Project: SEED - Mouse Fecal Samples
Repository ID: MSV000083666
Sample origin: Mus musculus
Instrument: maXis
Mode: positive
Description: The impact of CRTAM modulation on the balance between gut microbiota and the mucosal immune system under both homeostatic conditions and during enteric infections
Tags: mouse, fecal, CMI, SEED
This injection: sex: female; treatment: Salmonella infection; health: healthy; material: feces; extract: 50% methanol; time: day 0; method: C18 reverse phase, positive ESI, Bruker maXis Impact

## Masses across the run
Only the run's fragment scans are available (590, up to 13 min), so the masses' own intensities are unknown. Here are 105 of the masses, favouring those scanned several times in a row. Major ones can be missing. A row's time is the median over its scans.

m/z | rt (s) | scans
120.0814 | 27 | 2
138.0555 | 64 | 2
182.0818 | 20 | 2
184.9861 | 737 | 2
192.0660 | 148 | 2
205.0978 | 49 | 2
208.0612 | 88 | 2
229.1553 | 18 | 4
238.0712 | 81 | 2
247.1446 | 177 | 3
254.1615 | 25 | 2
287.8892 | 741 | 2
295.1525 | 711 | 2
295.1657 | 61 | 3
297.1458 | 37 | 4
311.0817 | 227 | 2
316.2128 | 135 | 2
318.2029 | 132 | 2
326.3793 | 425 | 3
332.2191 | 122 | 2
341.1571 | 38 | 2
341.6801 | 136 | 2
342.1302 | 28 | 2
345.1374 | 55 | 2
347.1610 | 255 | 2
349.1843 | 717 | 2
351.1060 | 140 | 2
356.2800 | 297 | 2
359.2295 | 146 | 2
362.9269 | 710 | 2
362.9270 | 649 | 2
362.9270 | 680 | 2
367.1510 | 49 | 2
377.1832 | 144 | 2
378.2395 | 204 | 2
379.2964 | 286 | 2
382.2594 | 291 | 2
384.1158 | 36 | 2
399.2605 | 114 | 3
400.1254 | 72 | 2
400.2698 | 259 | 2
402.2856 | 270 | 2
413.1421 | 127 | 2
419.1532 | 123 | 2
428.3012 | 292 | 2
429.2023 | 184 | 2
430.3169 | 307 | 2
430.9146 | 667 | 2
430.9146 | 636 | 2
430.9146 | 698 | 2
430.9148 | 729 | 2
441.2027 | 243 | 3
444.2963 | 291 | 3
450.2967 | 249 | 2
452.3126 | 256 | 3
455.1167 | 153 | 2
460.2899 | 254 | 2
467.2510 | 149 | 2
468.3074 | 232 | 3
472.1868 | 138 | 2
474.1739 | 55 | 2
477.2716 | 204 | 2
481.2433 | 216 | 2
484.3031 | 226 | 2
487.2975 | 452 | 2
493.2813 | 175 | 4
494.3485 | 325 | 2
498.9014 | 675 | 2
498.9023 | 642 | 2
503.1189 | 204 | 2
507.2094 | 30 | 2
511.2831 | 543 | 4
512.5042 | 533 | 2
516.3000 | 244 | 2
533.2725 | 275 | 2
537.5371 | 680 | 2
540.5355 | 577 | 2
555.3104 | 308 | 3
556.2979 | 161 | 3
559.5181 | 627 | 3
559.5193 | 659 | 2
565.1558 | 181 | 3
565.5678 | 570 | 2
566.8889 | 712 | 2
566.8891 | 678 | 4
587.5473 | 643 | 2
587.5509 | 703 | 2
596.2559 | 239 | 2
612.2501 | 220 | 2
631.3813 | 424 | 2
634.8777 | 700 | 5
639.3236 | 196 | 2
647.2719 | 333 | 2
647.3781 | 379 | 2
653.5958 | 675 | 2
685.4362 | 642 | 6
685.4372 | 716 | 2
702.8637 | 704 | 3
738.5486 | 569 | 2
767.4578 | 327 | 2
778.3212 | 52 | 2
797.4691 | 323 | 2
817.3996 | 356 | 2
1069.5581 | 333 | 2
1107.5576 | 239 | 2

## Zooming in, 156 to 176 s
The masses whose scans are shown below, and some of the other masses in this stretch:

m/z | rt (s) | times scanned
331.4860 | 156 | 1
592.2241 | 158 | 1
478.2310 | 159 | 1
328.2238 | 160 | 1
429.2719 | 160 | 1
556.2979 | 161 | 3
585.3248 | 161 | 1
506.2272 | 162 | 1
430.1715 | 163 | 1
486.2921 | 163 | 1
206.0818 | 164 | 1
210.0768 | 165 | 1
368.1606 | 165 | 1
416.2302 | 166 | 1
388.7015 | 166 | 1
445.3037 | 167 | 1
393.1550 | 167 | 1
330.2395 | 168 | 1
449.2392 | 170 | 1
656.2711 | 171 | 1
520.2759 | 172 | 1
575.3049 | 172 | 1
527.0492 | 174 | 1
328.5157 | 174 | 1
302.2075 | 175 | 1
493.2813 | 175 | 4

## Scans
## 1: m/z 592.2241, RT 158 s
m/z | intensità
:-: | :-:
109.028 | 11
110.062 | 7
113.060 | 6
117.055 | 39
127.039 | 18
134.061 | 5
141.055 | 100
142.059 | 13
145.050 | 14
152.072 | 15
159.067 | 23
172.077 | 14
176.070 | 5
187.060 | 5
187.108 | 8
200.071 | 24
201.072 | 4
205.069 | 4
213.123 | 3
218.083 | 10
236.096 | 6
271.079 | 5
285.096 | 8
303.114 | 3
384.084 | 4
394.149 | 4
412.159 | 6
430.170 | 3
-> Low-mass fragments fit 152.072 C8H10NO2+, 141.055 C7H9O3+, 117.055 C5H9O3+, 113.060 C6H9O2+. No formula scored well. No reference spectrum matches.

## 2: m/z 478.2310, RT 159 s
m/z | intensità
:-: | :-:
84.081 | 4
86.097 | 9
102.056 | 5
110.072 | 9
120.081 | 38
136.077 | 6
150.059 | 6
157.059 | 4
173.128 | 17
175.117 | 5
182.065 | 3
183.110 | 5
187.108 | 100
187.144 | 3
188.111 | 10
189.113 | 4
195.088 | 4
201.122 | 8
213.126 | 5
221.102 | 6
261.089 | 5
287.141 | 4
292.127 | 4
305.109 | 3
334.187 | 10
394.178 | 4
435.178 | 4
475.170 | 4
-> Best ion formula, uncertain: C22H32N5O7+. Confidence 0.80.
Ranked candidates for C22H31N5O7 [M+H]+: CC(NC(=O)C1CCCN1C(=O)C(CO)NC(=O)CNC(=O)C(N)Cc1ccccc1)C(=O)O (in silico): 11%; CC(NC(=O)C1CCCN1C(=O)C(Cc1ccc(O)cc1)NC(=O)C(N)CCC(N)=O)C(=O)O (in silico): 3%; CC(NC(=O)C1CCCN1C(=O)C(CCC(N)=O)NC(=O)C(N)Cc1ccc(O)cc1)C(=O)O (in silico): 3%; something else: 83%
Peaks: m/z 334.187 C15H28NO7+; m/z 261.089 C13H13N2O4+; m/z 187.108 C8H15N2O3+; m/z 183.110 C4H15N4O4+; m/z 136.077 C8H10NO+; m/z 120.081 C8H10N+; m/z 110.072 C5H8N3+; m/z 102.056 C4H8NO2+; m/z 86.097 C5H12N+; m/z 84.081 C5H10N+

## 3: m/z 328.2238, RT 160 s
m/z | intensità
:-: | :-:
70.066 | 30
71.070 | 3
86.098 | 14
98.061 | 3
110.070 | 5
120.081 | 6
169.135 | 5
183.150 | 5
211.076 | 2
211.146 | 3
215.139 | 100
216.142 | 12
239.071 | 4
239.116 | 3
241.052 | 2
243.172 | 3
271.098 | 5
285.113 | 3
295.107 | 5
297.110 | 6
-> Likely formula C16H29N3O4 ([M+H]+, ion C16H30N3O4+). Confidence 0.96.
Ranked candidates for C16H29N3O4 [M+H]+: Leu-Pro-Val, CC(C)CC(N)C(=O)N1CCCC1C(=O)NC(C(=O)O)C(C)C: 27%; Ile-Pro-Val, CCC(C)C(N)C(=O)N1CCCC1C(=O)NC(C(=O)O)C(C)C: 23%; something else: 50%
Peaks: m/z 215.139 C10H19N2O3+; m/z 183.150 C10H19N2O+; m/z 169.135 C9H17N2O+; m/z 120.081 C8H10N+; m/z 86.098 C5H12N+; m/z 70.066 C4H8N+

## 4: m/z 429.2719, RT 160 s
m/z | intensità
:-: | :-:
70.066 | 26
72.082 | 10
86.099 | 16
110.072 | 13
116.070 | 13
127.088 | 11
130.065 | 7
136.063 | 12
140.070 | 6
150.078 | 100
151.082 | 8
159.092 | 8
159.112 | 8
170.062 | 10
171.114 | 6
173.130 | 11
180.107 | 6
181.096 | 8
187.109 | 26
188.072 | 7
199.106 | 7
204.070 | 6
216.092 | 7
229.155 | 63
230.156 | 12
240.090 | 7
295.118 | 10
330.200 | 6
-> Likely formula C20H36N4O6 ([M+H]+, ion C20H37N4O6+). Confidence 0.91.
Peaks: m/z 229.155 C11H21N2O3+; m/z 199.106 C4H15N4O5+; m/z 188.072 C11H10NO2+; m/z 187.109 C8H15N2O3+; m/z 173.130 C8H17N2O2+; m/z 171.114 C8H15N2O2+; m/z 159.092 C10H11N2+; m/z 150.078 C5H12NO4+; m/z 140.070 C7H10NO2+; m/z 136.063 C7H8N2O+•; m/z 127.088 C6H11N2O+; m/z 116.070 C5H10NO2+; m/z 110.072 C5H8N3+; m/z 72.082 C4H10N+; m/z 70.066 C4H8N+

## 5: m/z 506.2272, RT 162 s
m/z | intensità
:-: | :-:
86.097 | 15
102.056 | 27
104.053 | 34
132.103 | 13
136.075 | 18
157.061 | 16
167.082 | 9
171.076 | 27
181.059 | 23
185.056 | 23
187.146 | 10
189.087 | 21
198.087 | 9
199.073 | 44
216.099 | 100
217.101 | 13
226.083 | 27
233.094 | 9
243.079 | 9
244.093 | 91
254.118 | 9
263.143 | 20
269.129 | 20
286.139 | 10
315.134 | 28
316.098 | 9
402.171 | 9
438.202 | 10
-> Low-mass fragments fit 171.076 C7H11N2O3+, 157.061 C6H9N2O3+, 132.103 C6H14NO2+, 102.056 C4H8NO2+, 86.097 C5H12N+. No formula scored well. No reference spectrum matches.

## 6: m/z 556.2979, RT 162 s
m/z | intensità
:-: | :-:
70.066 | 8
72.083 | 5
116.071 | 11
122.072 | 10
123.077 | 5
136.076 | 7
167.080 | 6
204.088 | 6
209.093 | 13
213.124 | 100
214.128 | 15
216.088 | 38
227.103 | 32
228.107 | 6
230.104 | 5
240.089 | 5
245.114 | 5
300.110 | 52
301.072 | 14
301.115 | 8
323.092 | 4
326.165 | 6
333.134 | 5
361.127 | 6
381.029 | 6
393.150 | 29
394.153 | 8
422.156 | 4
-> Likely formula C25H41N5O9 ([M+H]+, ion C25H42N5O9+). This scan alone may not settle the call. Confidence 0.92.
Ranked candidates for C25H41N5O9 [M+H]+: CC(=O)NC(C(=O)NC(C(=O)NC(C(=O)N1CCCC1C(=O)N1CCCC1C(=O)O)C(C)C)C(C)O)C(C)O (in silico): 19%; something else: 81%
Peaks: m/z 393.150 C13H23N5O9+•; m/z 361.127 C14H21N2O9+; m/z 245.114 C10H17N2O5+; m/z 240.089 C12H10N5O+; m/z 227.103 C10H15N2O4+; m/z 213.124 C10H17N2O3+; m/z 209.093 C10H13N2O3+; m/z 204.088 C8H14NO5+; m/z 136.076 C8H10NO+; m/z 122.072 C6H8N3+; m/z 116.071 C5H10NO2+; m/z 70.066 C4H8N+

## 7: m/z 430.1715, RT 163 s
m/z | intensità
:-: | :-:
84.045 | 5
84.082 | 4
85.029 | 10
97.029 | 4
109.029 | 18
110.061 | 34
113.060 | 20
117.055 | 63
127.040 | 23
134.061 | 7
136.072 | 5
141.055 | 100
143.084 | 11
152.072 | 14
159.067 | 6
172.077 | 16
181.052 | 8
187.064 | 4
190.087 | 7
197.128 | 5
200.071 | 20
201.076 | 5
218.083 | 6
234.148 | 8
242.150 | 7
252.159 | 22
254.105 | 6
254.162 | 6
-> Best ion formula, uncertain: C19H28NO10+. Confidence 0.89.
Peaks: m/z 254.105 C12H16NO5+; m/z 218.083 C12H12NO3+; m/z 200.071 C12H10NO2+; m/z 190.087 C11H12NO2+; m/z 172.077 C11H10NO+; m/z 159.067 C7H11O4+; m/z 152.072 C8H10NO2+; m/z 141.055 C7H9O3+; m/z 134.061 C8H8NO+; m/z 127.040 C6H7O3+; m/z 117.055 C5H9O3+; m/z 113.060 C6H9O2+; m/z 110.061 C6H8NO+; m/z 109.029 C6H5O2+; m/z 97.029 C5H5O2+; m/z 85.029 C4H5O2+; m/z 84.082 C5H10N+; m/z 84.045 C4H6NO+

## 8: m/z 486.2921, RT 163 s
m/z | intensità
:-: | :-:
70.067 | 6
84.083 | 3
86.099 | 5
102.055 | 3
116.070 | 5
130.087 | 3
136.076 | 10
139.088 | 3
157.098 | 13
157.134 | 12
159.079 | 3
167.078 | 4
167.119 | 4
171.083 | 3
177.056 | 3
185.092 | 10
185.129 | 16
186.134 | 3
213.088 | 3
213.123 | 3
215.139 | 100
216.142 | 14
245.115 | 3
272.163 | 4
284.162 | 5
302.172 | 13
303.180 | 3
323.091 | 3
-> Likely formula C22H39N5O7 ([M+H]+, ion C22H40N5O7+). Confidence 0.84. Class: Polypeptides.
Peaks: m/z 302.172 C13H24N3O5+; m/z 284.162 C13H22N3O4+; m/z 272.163 C12H22N3O4+; m/z 215.139 C10H19N2O3+; m/z 185.129 C9H17N2O2+; m/z 167.119 C9H15N2O+; m/z 157.134 C8H17N2O+; m/z 157.098 C7H13N2O2+; m/z 136.076 C8H10NO+

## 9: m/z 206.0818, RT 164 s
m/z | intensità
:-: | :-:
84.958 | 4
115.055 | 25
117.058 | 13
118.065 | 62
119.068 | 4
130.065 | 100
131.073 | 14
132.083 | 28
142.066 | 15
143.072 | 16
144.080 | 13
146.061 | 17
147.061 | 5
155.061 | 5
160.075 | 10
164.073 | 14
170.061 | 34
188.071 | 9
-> Putatively Indolelactic acid (C11H11NO3, [M+H]+): O=C(O)C(O)Cc1c[nH]c2ccccc12 Stereochemistry is not determined. (Indoles and derivatives).
Peaks: m/z 188.071 C11H10NO2+ (H2O lost); m/z 170.061 C11H8NO+ (2 H2O lost); m/z 146.061 C9H8NO+ (C2H4O2 lost); m/z 142.066 C10H8N+ (CH2O2 + H2O lost); m/z 131.073 C9H9N+•; m/z 130.065 C9H8N+ indolylmethyl (quinolinium); m/z 118.065 C8H8N+ (C3H4O3 lost); m/z 117.058 C8H7N+•; m/z 115.055 C9H7+ (C2H5NO3 lost)

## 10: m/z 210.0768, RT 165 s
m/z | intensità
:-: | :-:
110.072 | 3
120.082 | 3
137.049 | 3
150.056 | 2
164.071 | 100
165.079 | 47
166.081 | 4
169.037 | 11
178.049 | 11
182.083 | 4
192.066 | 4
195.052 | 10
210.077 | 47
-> Likely formula C10H11NO4 ([M+H]+, ion C10H12NO4+). Confidence 0.97.
Peaks: m/z 210.077 precursor; m/z 192.066 C10H10NO3+ (H2O lost); m/z 182.083 C9H12NO3+ (CO lost); m/z 169.037 C7H7NO4+•; m/z 165.079 C9H11NO2+•; m/z 164.071 C9H10NO2+ (CH2O2 lost)

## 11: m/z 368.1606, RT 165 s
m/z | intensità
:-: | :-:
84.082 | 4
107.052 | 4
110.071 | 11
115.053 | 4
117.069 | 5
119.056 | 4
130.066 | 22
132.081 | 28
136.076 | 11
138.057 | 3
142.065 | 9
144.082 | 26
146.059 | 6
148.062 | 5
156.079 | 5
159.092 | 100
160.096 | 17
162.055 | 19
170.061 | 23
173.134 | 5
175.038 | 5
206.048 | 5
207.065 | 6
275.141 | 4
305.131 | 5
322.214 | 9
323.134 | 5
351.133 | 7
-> [M+H]+ of C20H21N3O4; a weak lead is Tryptophyltyrosine, NC(Cc1c[nH]c2ccccc12)C(=O)NC(Cc1ccc(O)cc1)C(=O)O or something close to it. Confidence 0.67. Class: Carboxylic acids and derivatives.
Peaks: m/z 305.131 C19H17N2O2+ (CH5NO2 lost); m/z 207.065 C11H11O4+; m/z 173.134 C13H17+; m/z 170.061 C11H8NO+; m/z 159.092 C10H11N2+; m/z 144.082 C10H10N+; m/z 142.065 C10H8N+; m/z 136.076 C8H10NO+; m/z 132.081 C9H10N+; m/z 130.066 C9H8N+; m/z 110.071 C5H8N3+; m/z 84.082 C5H10N+

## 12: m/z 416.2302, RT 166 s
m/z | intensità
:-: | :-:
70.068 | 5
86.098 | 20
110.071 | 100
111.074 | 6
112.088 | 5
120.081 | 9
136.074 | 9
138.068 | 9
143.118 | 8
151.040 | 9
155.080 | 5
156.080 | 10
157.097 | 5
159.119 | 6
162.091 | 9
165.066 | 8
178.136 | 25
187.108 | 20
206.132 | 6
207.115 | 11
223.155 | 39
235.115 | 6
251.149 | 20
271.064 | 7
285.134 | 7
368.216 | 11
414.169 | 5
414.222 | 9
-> Likely formula C21H29N5O4 ([M+H]+, ion C21H30N5O4+). Confidence 0.80.
Ranked candidates for C21H29N5O4 [M+H]+: CC(C)CC(NC(=O)C(N)Cc1cnc[nH]1)C(=O)NC(Cc1ccccc1)C(=O)O: 14%; CCC(C)C(NC(=O)C(N)Cc1cnc[nH]1)C(=O)NC(Cc1ccccc1)C(=O)O: 13%; CC(C)CC(N)C(=O)NC(Cc1cnc[nH]1)C(=O)NC(Cc1ccccc1)C(=O)O: 12%; CC(C)CC(NC(=O)C(Cc1cnc[nH]1)NC(=O)C(N)Cc1ccccc1)C(=O)O: 9%; CCC(C)C(NC(=O)C(Cc1cnc[nH]1)NC(=O)C(N)Cc1ccccc1)C(=O)O: 5%; something else: 47%
Peaks: m/z 207.115 C11H15N2O2+; m/z 187.108 C8H15N2O3+; m/z 178.136 C10H16N3+; m/z 165.066 C8H9N2O2+; m/z 162.091 C10H12NO+; m/z 157.097 C7H13N2O2+; m/z 151.040 C8H7O3+; m/z 143.118 C7H15N2O+; m/z 120.081 C8H10N+; m/z 112.088 C5H10N3+; m/z 110.071 C5H8N3+

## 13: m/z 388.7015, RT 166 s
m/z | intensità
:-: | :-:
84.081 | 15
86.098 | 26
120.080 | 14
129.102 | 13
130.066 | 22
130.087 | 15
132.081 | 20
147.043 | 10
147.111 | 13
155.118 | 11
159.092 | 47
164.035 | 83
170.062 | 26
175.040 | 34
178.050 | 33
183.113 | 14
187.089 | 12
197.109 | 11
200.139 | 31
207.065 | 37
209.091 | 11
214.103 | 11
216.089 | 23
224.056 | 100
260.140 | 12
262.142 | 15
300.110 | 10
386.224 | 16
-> Low-mass fragments fit 159.092 C10H11N2+, 132.081 C9H10N+, 130.087 C6H12NO2+, 130.066 C9H8N+, 84.081 C5H10N+. No formula scored well. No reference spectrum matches.

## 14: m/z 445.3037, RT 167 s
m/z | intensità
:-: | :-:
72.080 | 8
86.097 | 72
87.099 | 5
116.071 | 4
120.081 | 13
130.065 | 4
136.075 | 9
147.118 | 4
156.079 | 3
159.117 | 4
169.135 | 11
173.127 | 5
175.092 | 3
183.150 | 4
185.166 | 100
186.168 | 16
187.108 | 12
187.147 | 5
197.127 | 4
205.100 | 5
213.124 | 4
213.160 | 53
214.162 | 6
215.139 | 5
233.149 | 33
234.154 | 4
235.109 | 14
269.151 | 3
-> Likely formula C21H40N4O6 ([M+H]+, ion C21H41N4O6+). Confidence 0.91.
Peaks: m/z 235.109 C12H15N2O3+; m/z 215.139 C10H19N2O3+; m/z 213.160 C11H21N2O2+; m/z 213.124 C10H17N2O3+; m/z 187.108 C8H15N2O3+; m/z 185.166 C10H21N2O+; m/z 183.150 C10H19N2O+; m/z 169.135 C9H17N2O+; m/z 159.117 C12H15+; m/z 147.118 C11H15+; m/z 120.081 C8H10N+; m/z 116.071 C5H10NO2+; m/z 86.097 C5H12N+; m/z 72.080 C4H10N+

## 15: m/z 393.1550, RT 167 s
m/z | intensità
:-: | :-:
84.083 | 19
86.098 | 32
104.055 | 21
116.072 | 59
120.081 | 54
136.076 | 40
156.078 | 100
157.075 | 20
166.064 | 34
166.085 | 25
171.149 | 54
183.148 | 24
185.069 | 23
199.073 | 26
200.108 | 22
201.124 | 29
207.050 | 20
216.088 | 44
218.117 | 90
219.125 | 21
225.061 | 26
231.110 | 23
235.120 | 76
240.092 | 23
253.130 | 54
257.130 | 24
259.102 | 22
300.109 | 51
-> Low-mass fragments fit 120.081 C8H10N+. No formula scored well. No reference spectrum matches.

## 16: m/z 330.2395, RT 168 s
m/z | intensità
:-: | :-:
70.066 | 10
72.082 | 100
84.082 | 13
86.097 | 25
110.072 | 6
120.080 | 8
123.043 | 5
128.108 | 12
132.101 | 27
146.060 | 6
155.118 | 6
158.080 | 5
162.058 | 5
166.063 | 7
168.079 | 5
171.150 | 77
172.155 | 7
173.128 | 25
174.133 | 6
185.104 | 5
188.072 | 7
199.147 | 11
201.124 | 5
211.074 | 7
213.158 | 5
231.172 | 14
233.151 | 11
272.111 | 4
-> Likely formula C16H31N3O4 ([M+H]+, ion C16H32N3O4+). Confidence 0.92.
Ranked candidates for C16H31N3O4 [M+H]+: Val-Val-Leu, CC(C)CC(NC(=O)C(NC(=O)C(N)C(C)C)C(C)C)C(=O)O: 29%; Val-Val-Ile, CCC(C)C(NC(=O)C(NC(=O)C(N)C(C)C)C(C)C)C(=O)O: 18%; something else: 53%
Peaks: m/z 233.151 C10H21N2O4+ (C6H11N lost); m/z 231.172 C11H23N2O3+ (C5H9NO lost); m/z 201.124 C9H17N2O3+; m/z 171.150 C9H19N2O+; m/z 155.118 C8H15N2O+; m/z 128.108 C7H14NO+; m/z 110.072 C5H8N3+; m/z 86.097 C5H12N+; m/z 84.082 C5H10N+; m/z 72.082 C4H10N+; m/z 70.066 C4H8N+

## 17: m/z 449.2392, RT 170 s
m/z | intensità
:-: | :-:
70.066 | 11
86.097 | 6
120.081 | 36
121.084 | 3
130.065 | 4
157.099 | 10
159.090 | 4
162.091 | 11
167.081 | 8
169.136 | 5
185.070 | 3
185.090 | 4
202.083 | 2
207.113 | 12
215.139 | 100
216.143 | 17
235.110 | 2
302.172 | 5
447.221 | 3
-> Likely formula C22H32N4O6 ([M+H]+, ion C22H33N4O6+). Confidence 0.95. Class: Polypeptides.
Ranked candidates for C22H32N4O6 [M+H]+: CC(C)C(NC(=O)C1CCCN1C(=O)C(CO)NC(=O)C(N)Cc1ccccc1)C(=O)O (in silico): 17%; CC(C)C(NC(=O)C1CCCN1C(=O)C(Cc1ccccc1)NC(=O)C(N)CO)C(=O)O (in silico): 3%; something else: 80%
Peaks: m/z 302.172 C13H24N3O5+; m/z 215.139 C10H19N2O3+; m/z 167.081 C8H11N2O2+; m/z 162.091 C10H12NO+; m/z 157.099 C7H13N2O2+; m/z 130.065 C9H8N+; m/z 120.081 C8H10N+; m/z 86.097 C5H12N+

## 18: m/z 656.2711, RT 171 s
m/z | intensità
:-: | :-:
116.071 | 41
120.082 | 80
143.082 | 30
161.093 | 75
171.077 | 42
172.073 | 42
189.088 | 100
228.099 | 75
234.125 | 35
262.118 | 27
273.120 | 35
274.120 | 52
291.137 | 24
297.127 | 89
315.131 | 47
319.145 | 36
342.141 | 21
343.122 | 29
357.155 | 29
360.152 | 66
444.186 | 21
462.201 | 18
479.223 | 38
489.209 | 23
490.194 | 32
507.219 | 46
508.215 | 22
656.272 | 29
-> Low-mass fragments fit 171.077 C7H11N2O3+, 161.093 C6H13N2O3+, 143.082 C6H11N2O2+, 116.071 C5H10NO2+. No formula scored well. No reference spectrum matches.

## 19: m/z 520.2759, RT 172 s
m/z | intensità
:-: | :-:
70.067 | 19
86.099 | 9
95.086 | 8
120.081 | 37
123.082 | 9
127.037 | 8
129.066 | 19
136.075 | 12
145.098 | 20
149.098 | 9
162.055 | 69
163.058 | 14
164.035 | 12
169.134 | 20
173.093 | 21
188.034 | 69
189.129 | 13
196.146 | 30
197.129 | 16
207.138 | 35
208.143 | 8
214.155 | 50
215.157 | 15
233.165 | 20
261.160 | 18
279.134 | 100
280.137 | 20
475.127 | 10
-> Low-mass fragments fit 173.093 C7H13N2O3+, 145.098 C6H13N2O2+, 129.066 C5H9N2O2+, 123.082 C8H11O+, 120.081 C8H10N+, 95.086 C7H11+. No formula scored well. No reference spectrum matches.

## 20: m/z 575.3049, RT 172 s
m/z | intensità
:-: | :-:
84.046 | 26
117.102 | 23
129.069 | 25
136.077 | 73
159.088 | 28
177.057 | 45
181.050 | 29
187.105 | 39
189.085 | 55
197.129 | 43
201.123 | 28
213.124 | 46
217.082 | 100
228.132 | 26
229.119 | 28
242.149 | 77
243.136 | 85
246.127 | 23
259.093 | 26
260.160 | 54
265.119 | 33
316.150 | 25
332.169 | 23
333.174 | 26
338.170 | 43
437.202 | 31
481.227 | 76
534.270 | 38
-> Low-mass fragments fit 136.077 C8H10NO+, 117.102 C5H13N2O+, 84.046 C4H6NO+. No formula scored well. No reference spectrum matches.

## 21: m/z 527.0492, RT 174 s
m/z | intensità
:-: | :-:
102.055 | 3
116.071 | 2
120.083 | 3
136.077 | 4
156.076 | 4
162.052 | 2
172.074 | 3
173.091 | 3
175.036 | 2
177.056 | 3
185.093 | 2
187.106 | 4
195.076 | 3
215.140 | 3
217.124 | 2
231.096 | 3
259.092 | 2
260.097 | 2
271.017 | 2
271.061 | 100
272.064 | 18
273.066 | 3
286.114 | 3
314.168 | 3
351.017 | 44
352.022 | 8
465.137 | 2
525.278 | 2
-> [M+H]+ of C21H18O14S; a weak lead is O=C(O)C1OC(Oc2cc(O)c3c(=O)cc(-c4ccc(OS(=O)(=O)O)cc4)oc3c2)C(O)C(O)C1O or something close to it. Confidence 0.51.
Ranked candidates for C21H18O14S [M+H]+: O=C(O)C1OC(Oc2cc(O)c3c(=O)cc(-c4ccc(OS(=O)(=O)O)cc4)oc3c2)C(O)C(O)C1O: 35%; O=C(O)C1OC(Oc2cc(O)c3c(=O)c(-c4ccc(OS(=O)(=O)O)cc4)coc3c2)C(O)C(O)C1O: 9%; O=C(O)C1OC(Oc2ccc(-c3coc4cc(OS(=O)(=O)O)cc(O)c4c3=O)cc2)C(O)C(O)C1O: 5%; something else: 51%
Peaks: m/z 351.017 C15H11O8S+; m/z 271.061 C15H11O5+

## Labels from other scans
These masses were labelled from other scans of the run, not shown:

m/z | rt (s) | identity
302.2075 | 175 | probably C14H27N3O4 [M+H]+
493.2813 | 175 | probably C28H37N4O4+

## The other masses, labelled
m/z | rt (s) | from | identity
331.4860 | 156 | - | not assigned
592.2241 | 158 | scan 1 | not assigned
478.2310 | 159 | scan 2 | tentatively C22H32N5O7+
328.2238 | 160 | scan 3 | probably C16H29N3O4 [M+H]+
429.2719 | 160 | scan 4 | probably C20H36N4O6 [M+H]+
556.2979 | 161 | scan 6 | probably C25H41N5O9 [M+H]+
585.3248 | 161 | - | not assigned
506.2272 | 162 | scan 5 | not assigned
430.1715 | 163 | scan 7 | tentatively C19H28NO10+
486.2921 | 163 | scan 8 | probably C22H39N5O7 [M+H]+
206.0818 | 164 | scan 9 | putatively Indolelactic acid, C11H11NO3 [M+H]+
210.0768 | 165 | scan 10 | probably C10H11NO4 [M+H]+
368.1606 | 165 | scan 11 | tentatively Tryptophyltyrosine or an isomer, C20H21N3O4 [M+H]+
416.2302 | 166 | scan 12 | probably C21H29N5O4 [M+H]+
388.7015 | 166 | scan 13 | not assigned
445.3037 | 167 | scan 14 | probably C21H40N4O6 [M+H]+
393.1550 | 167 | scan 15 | not assigned
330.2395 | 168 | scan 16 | probably C16H31N3O4 [M+H]+
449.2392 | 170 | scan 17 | probably C22H32N4O6 [M+H]+
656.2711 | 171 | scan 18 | not assigned
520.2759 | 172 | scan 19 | not assigned
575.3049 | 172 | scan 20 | not assigned
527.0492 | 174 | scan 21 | tentatively O=C(O)C1OC(Oc2cc(O)c3c(=O)cc(-c4ccc(OS(=O)(=O)O)cc4)oc3c2)C(O)C(O)C1O or an isomer, C21H18O14S [M+H]+
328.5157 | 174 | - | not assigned